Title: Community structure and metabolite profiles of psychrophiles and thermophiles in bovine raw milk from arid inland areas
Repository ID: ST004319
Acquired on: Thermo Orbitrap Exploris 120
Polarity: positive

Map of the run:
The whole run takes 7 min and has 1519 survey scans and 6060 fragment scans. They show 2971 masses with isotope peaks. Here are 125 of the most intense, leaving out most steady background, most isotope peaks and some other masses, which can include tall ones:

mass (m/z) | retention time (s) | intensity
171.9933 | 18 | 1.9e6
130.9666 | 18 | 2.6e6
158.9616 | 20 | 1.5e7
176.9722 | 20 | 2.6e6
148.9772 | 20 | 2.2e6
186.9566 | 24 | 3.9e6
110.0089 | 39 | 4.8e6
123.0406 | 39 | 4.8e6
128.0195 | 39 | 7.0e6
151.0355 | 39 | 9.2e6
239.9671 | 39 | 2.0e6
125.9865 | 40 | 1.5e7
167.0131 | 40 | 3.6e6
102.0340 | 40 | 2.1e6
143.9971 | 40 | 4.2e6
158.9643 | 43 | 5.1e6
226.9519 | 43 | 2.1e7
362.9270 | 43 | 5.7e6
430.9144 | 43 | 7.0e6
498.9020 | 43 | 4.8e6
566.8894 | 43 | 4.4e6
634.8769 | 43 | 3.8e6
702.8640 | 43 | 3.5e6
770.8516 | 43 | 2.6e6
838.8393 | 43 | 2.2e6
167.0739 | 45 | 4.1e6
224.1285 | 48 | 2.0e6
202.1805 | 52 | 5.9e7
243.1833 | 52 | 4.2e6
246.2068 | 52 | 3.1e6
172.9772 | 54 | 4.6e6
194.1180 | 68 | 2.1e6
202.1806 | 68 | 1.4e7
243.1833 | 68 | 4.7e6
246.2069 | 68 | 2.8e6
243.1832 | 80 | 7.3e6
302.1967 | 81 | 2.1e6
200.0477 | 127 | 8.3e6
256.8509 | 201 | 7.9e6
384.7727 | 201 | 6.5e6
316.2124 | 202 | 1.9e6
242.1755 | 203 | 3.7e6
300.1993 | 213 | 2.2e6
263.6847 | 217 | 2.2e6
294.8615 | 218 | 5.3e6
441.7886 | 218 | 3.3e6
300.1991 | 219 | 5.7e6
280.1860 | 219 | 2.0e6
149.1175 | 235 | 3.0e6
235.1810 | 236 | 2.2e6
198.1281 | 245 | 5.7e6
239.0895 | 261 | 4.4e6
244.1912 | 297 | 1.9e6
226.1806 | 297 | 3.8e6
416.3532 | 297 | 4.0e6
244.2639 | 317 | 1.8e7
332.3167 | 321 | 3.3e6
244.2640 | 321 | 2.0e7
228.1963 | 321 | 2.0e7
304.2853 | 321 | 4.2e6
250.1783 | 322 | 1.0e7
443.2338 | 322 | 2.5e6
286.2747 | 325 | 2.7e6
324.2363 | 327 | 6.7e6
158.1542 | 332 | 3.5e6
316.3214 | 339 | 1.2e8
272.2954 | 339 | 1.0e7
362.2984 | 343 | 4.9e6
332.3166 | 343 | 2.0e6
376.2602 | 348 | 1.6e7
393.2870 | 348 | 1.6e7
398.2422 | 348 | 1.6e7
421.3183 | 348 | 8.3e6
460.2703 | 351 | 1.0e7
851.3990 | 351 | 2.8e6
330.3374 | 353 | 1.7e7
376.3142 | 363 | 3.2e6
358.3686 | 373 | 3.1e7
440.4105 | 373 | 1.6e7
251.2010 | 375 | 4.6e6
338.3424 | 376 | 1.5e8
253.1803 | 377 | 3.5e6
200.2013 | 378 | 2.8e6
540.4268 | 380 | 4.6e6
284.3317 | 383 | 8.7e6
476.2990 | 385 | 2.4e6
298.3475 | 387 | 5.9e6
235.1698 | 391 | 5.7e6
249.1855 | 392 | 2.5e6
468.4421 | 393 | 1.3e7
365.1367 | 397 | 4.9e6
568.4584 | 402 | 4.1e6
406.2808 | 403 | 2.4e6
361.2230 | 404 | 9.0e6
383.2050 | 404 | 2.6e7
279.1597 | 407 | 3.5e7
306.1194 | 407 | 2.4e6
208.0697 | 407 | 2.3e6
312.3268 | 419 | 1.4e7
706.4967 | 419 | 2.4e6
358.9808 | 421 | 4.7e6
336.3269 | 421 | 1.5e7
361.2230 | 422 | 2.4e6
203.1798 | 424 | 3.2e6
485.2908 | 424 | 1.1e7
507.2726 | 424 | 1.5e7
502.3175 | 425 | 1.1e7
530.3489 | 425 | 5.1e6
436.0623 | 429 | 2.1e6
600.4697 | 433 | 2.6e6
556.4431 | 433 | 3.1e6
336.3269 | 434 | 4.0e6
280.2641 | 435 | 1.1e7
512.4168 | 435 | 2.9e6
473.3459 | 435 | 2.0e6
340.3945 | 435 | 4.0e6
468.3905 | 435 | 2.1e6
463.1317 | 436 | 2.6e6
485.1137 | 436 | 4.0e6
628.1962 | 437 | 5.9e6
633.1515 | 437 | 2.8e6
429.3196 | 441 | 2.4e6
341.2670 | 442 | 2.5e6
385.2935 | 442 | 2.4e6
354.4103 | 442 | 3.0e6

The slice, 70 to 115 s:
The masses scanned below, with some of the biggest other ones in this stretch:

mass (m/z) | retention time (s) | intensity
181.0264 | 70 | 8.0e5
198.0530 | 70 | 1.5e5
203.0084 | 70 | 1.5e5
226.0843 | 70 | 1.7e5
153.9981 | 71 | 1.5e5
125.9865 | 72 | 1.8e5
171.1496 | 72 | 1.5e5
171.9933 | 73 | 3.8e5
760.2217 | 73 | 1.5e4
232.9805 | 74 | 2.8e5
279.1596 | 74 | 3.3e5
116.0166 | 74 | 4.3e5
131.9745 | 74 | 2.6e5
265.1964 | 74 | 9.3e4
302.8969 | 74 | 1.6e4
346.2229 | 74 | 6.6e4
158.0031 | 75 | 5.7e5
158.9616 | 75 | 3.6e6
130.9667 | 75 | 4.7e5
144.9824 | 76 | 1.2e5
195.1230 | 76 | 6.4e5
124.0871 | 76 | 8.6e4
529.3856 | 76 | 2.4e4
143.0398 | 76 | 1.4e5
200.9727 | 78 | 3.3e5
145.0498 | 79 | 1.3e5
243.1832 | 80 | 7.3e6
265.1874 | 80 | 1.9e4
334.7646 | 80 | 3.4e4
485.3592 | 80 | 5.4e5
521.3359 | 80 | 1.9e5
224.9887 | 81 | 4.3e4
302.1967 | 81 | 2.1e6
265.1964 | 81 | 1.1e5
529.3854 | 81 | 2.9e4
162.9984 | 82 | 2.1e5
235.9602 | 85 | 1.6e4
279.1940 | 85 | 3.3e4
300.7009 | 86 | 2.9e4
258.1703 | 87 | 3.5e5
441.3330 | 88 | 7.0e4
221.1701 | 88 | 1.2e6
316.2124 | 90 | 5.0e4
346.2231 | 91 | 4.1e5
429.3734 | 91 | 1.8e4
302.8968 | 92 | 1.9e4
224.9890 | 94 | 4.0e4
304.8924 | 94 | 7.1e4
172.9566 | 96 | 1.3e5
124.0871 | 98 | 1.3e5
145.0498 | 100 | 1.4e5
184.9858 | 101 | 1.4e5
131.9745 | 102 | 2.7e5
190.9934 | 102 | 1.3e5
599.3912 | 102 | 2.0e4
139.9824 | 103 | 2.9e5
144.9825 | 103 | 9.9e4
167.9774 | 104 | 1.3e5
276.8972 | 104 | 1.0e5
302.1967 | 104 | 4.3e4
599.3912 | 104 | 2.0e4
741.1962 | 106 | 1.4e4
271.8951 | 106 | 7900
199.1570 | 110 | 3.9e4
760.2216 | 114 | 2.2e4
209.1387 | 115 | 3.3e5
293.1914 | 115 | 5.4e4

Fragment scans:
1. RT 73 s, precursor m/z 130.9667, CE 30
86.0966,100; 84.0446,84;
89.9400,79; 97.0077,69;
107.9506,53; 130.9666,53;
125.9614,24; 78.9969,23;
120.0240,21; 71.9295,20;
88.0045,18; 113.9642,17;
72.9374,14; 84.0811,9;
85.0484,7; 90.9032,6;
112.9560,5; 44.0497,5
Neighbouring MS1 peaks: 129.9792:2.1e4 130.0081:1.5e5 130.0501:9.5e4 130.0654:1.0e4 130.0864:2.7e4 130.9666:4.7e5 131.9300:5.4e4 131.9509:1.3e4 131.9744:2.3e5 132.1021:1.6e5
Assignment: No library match. No formula scored well.

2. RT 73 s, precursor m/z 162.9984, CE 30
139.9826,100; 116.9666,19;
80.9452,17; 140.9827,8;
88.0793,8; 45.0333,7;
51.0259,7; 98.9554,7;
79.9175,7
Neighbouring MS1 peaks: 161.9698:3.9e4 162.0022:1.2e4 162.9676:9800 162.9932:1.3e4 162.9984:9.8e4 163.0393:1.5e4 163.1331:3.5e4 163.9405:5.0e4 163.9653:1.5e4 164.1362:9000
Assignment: Likely inorganic or metal-containing ion. Confidence 0.80.

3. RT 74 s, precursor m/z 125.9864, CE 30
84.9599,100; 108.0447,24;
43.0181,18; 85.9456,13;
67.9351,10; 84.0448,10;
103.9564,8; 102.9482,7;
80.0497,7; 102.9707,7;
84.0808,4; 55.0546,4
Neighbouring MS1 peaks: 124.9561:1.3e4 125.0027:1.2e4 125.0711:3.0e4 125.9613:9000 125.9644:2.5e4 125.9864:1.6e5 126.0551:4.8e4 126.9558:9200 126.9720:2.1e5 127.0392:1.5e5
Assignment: Likely inorganic or metal-containing ion. Confidence 0.80.

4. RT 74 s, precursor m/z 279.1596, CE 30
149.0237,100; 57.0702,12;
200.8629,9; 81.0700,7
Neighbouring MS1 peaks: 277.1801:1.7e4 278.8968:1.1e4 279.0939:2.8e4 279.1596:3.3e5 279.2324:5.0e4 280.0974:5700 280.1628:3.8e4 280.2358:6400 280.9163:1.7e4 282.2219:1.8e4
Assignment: Tentatively Dibutyl phthalate, CCCCOC(=O)c1ccccc1C(=O)OCCCC or a related isomer (C16H22O4, [M+H]+). Confidence 0.53.
Fragment ions:
m/z 149.0237 C8H5O3+
m/z 81.0700 C6H9+
m/z 57.0702 C4H9+
Candidates for C16H22O4 [M+H]+, with the chance of each:
Dibutyl phthalate, CCCCOC(=O)c1ccccc1C(=O)OCCCC: 0.43
Diisobutyl phthalate, CC(C)COC(=O)c1ccccc1C(=O)OCC(C)C: 0.06
other: 0.51

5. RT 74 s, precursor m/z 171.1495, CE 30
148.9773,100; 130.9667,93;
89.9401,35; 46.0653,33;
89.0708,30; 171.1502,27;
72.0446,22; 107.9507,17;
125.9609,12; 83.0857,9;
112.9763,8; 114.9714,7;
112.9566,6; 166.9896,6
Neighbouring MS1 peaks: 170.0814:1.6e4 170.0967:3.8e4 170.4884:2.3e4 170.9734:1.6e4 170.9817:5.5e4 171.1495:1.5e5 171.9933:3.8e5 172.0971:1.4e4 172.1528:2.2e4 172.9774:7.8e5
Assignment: Ion formula probably C9H19N2O+. Some main peaks are unassigned, so the spectrum may be mixed.

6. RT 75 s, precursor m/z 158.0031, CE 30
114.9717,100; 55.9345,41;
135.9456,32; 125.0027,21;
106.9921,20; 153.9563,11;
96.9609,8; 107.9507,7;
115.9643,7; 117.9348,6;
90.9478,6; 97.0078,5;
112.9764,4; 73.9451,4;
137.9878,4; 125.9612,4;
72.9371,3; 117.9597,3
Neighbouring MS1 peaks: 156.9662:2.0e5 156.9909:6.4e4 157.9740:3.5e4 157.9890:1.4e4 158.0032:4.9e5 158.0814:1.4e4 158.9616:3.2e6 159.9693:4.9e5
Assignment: Likely inorganic or metal-containing ion. Confidence 0.80.

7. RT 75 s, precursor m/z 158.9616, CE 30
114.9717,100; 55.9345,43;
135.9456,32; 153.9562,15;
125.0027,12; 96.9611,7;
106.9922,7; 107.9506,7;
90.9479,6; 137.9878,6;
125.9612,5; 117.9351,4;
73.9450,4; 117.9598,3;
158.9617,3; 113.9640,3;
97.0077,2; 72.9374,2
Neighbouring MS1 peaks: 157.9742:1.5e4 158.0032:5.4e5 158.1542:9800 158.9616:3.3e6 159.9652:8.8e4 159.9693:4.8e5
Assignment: Likely salt cluster ion. Confidence 0.80.

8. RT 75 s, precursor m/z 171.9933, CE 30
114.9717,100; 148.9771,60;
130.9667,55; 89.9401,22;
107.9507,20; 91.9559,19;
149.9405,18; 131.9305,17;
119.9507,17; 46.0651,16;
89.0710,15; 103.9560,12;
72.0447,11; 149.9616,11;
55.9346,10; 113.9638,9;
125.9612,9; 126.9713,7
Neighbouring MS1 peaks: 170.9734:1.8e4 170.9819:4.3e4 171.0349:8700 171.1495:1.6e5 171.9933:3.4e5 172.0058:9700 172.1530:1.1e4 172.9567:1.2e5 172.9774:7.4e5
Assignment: Likely inorganic or metal-containing ion. Confidence 0.80.

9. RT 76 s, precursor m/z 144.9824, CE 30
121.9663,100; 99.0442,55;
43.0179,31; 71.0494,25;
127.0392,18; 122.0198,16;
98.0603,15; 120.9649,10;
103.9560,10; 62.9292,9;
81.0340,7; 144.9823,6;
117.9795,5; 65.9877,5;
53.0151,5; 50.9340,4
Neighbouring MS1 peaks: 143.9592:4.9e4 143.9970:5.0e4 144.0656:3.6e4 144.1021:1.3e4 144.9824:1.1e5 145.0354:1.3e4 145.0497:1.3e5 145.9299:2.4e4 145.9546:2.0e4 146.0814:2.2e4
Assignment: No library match. No formula scored well. The spectrum may be mixed.

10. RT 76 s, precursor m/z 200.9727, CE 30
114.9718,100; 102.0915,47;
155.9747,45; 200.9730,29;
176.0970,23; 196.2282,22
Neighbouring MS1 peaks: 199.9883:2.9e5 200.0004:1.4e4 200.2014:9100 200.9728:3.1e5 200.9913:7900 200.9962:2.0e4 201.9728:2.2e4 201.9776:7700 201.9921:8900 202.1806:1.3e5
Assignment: Likely inorganic or metal-containing ion. This scan alone may not settle the call. Confidence 0.78.

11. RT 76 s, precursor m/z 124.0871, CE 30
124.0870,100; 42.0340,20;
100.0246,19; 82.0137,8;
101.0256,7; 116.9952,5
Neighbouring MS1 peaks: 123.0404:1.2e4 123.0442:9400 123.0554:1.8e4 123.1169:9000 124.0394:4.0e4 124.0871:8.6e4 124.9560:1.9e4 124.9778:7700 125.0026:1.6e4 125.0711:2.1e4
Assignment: Ion formula probably C6H10N3+.

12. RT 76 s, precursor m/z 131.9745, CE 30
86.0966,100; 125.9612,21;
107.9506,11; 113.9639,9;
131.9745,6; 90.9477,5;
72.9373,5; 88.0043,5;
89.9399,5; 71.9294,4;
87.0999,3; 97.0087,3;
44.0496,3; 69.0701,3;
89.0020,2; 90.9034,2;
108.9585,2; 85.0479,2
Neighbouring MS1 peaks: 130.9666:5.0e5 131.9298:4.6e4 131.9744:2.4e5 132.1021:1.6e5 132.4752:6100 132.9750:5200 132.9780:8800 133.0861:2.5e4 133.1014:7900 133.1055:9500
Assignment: Likely iron adduct ion: FeC2H6NO2+. This scan alone may not settle the call. Confidence 0.95.

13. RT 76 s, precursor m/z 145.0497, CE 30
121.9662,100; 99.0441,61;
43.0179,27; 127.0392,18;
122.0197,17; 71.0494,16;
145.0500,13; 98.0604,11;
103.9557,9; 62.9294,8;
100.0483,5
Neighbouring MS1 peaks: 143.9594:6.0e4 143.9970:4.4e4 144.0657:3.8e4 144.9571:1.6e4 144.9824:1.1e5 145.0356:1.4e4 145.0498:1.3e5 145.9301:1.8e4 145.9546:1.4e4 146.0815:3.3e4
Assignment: Composition C6H9O4+; not identified further. The spectrum may be mixed.

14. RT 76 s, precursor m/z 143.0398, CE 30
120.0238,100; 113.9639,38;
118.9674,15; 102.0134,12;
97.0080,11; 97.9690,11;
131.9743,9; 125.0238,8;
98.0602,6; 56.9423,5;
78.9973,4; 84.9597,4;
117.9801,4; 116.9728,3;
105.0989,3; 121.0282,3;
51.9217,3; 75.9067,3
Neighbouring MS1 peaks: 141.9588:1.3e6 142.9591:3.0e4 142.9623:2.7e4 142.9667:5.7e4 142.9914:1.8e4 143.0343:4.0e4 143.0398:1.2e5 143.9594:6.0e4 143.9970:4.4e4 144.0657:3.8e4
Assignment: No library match. No formula scored well. By mass alone: 98.0602 C5H8NO+. The spectrum may be mixed.

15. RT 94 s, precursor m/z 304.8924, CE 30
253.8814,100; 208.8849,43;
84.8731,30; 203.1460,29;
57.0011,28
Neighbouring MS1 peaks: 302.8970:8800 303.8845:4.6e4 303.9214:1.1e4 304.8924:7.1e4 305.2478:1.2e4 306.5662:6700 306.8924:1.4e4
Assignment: Likely inorganic or metal-containing ion. Confidence 0.65.

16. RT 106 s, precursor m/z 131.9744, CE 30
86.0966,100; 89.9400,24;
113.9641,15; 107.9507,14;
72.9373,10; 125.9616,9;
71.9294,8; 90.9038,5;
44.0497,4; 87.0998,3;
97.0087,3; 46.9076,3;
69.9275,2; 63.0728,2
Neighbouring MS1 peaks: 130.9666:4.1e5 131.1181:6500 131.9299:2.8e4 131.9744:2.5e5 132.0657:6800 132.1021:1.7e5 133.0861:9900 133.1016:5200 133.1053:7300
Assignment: Likely iron adduct ion: FeC2H6NO2+. This scan alone may not settle the call. Confidence 0.95.

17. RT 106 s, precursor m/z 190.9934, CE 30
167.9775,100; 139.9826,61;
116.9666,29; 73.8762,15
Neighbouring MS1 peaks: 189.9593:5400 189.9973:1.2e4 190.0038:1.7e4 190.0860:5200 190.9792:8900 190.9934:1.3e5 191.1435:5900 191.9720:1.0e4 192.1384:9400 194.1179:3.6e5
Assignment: Likely inorganic or metal-containing ion. This scan alone may not settle the call. Confidence 0.78.

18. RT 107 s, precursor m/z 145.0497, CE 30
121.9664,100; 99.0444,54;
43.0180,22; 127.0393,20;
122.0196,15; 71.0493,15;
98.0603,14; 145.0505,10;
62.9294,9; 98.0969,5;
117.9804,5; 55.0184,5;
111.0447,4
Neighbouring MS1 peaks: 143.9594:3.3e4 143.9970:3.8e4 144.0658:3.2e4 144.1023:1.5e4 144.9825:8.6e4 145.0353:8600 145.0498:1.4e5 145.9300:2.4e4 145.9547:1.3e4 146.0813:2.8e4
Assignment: Composition C6H9O4+; not identified further. Some main peaks are unassigned, so the spectrum may be mixed.

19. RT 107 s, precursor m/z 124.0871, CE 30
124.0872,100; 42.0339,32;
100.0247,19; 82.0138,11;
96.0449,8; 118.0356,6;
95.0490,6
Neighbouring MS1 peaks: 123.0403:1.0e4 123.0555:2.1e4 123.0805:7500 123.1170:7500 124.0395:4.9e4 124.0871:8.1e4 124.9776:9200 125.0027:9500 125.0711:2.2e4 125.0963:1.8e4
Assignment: Ion formula probably C6H10N3+.

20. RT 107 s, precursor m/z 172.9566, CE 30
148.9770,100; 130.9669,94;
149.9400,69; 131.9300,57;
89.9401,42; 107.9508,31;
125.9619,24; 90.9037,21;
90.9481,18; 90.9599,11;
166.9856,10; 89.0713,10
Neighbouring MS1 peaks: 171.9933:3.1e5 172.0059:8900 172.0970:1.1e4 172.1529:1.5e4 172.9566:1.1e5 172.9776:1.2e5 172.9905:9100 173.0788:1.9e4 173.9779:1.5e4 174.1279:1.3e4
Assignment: Likely inorganic or metal-containing ion. Confidence 0.80. The spectrum may be mixed.

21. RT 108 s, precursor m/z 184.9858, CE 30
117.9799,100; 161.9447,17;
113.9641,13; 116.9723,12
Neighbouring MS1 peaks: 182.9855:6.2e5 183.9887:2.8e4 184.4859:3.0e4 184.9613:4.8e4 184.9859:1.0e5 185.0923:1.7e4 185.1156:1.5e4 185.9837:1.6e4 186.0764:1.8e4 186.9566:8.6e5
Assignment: Likely inorganic or metal-containing ion. Confidence 0.65. The spectrum may be mixed.

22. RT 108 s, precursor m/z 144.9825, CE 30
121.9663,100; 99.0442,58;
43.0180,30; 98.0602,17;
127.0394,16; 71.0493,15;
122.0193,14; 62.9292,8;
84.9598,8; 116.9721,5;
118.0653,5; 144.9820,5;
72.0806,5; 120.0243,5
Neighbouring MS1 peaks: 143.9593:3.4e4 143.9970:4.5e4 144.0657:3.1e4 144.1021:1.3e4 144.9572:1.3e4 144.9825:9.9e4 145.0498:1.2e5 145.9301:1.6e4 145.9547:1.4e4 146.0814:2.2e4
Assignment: Likely inorganic or metal-containing ion. This scan alone may not settle the call. Confidence 0.78. The spectrum may be mixed.

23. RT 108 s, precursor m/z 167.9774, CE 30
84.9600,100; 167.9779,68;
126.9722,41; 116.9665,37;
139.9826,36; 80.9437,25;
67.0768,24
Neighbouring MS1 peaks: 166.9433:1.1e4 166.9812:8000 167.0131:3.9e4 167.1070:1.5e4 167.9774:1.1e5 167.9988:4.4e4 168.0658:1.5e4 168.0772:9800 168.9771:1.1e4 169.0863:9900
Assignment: Likely inorganic or metal-containing ion. Confidence 0.80.

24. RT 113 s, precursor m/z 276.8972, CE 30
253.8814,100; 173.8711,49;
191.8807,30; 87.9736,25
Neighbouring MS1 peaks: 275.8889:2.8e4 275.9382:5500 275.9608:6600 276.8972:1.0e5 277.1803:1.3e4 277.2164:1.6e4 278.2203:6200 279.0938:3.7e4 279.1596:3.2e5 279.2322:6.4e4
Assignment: Likely inorganic or metal-containing ion. This scan alone may not settle the call. Confidence 0.78.

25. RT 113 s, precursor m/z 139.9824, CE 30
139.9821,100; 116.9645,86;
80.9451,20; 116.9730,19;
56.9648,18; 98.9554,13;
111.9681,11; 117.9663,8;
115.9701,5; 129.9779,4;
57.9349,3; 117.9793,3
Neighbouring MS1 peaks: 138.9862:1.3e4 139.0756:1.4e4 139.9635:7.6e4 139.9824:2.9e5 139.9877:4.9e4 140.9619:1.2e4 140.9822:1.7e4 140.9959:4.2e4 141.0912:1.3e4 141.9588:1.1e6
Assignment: Likely inorganic or metal-containing ion. Confidence 0.80.

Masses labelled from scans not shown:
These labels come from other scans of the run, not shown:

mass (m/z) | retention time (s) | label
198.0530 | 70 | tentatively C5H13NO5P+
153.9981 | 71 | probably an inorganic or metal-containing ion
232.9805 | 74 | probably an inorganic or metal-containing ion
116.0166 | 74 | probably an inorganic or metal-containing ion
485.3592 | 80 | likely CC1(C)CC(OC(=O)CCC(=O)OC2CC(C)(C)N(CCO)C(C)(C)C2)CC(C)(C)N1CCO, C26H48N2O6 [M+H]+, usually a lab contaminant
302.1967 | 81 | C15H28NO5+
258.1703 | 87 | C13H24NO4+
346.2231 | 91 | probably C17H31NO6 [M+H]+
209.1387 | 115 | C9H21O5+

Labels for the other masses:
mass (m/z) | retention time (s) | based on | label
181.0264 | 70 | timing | probably [M+H]+ of the molecule that gives 198.0530 (tentatively C5H9O5P)
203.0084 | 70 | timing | probably [M+Na]+ of the molecule that gives 198.0530 (tentatively C5H9O5P)
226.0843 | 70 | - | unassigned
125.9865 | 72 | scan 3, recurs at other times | probably an inorganic or metal-containing ion (perhaps background, or a peak's tail)
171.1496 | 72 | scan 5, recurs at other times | tentatively C9H19N2O+ (the spectrum may be mixed) (perhaps background, or a peak's tail)
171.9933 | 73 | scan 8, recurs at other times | probably an inorganic or metal-containing ion (perhaps background, or a peak's tail)
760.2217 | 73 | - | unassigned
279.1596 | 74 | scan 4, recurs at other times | tentatively Dibutyl phthalate or an isomer, C16H22O4 [M+H]+, usually a lab contaminant (perhaps background, or a peak's tail)
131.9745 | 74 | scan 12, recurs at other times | probably an iron adduct ion (perhaps background, or a peak's tail)
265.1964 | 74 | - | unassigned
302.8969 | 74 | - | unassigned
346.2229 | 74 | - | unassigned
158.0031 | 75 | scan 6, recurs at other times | probably an inorganic or metal-containing ion (perhaps background, or a peak's tail)
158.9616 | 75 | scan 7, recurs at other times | probably a salt cluster ion (perhaps background, or a peak's tail)
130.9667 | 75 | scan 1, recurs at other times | unassigned (perhaps background, or a peak's tail)
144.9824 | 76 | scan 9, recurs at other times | unassigned (perhaps background, or a peak's tail)
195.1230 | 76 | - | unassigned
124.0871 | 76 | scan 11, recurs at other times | tentatively C6H10N3+ (perhaps background, or a peak's tail)
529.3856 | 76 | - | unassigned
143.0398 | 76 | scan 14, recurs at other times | unassigned (perhaps background, or a peak's tail)
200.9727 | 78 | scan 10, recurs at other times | probably an inorganic or metal-containing ion (perhaps background, or a peak's tail)
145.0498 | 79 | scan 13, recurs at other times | probably C6H9O4+ (the spectrum may be mixed) (perhaps background, or a peak's tail)
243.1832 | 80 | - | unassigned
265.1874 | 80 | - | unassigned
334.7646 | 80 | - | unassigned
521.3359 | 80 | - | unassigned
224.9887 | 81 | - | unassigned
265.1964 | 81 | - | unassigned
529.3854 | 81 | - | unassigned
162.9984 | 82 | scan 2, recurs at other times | probably an inorganic or metal-containing ion (perhaps background, or a peak's tail)
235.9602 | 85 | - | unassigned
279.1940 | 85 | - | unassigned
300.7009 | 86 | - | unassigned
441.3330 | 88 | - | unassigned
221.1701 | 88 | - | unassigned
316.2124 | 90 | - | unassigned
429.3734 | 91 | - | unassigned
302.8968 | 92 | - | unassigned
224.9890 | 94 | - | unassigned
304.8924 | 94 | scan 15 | probably an inorganic or metal-containing ion
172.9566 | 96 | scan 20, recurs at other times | probably an inorganic or metal-containing ion (perhaps background, or a peak's tail)
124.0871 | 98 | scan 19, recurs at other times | tentatively C6H10N3+ (perhaps background, or a peak's tail)
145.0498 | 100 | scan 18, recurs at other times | probably C6H9O4+ (the spectrum may be mixed) (perhaps background, or a peak's tail)
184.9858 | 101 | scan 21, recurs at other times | probably an inorganic or metal-containing ion (perhaps background, or a peak's tail)
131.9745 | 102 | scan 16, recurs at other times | probably an iron adduct ion (perhaps background, or a peak's tail)
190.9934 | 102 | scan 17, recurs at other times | probably an inorganic or metal-containing ion (perhaps background, or a peak's tail)
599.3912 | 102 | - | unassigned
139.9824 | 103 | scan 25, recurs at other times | probably an inorganic or metal-containing ion (perhaps background, or a peak's tail)
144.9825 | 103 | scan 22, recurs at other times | probably an inorganic or metal-containing ion (perhaps background, or a peak's tail)
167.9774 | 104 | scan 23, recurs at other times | probably an inorganic or metal-containing ion (perhaps background, or a peak's tail)
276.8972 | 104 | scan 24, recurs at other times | probably an inorganic or metal-containing ion (perhaps background, or a peak's tail)
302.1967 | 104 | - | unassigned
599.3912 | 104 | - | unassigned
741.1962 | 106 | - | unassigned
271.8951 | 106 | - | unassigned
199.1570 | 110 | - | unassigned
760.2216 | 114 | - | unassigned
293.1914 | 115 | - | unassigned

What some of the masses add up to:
- At 70 s, 3 masses probably come from one molecule, C5H9O5P: 198.0530 [M+NH4]+, 181.0264 [M+H]+ and 203.0084 [M+Na]+.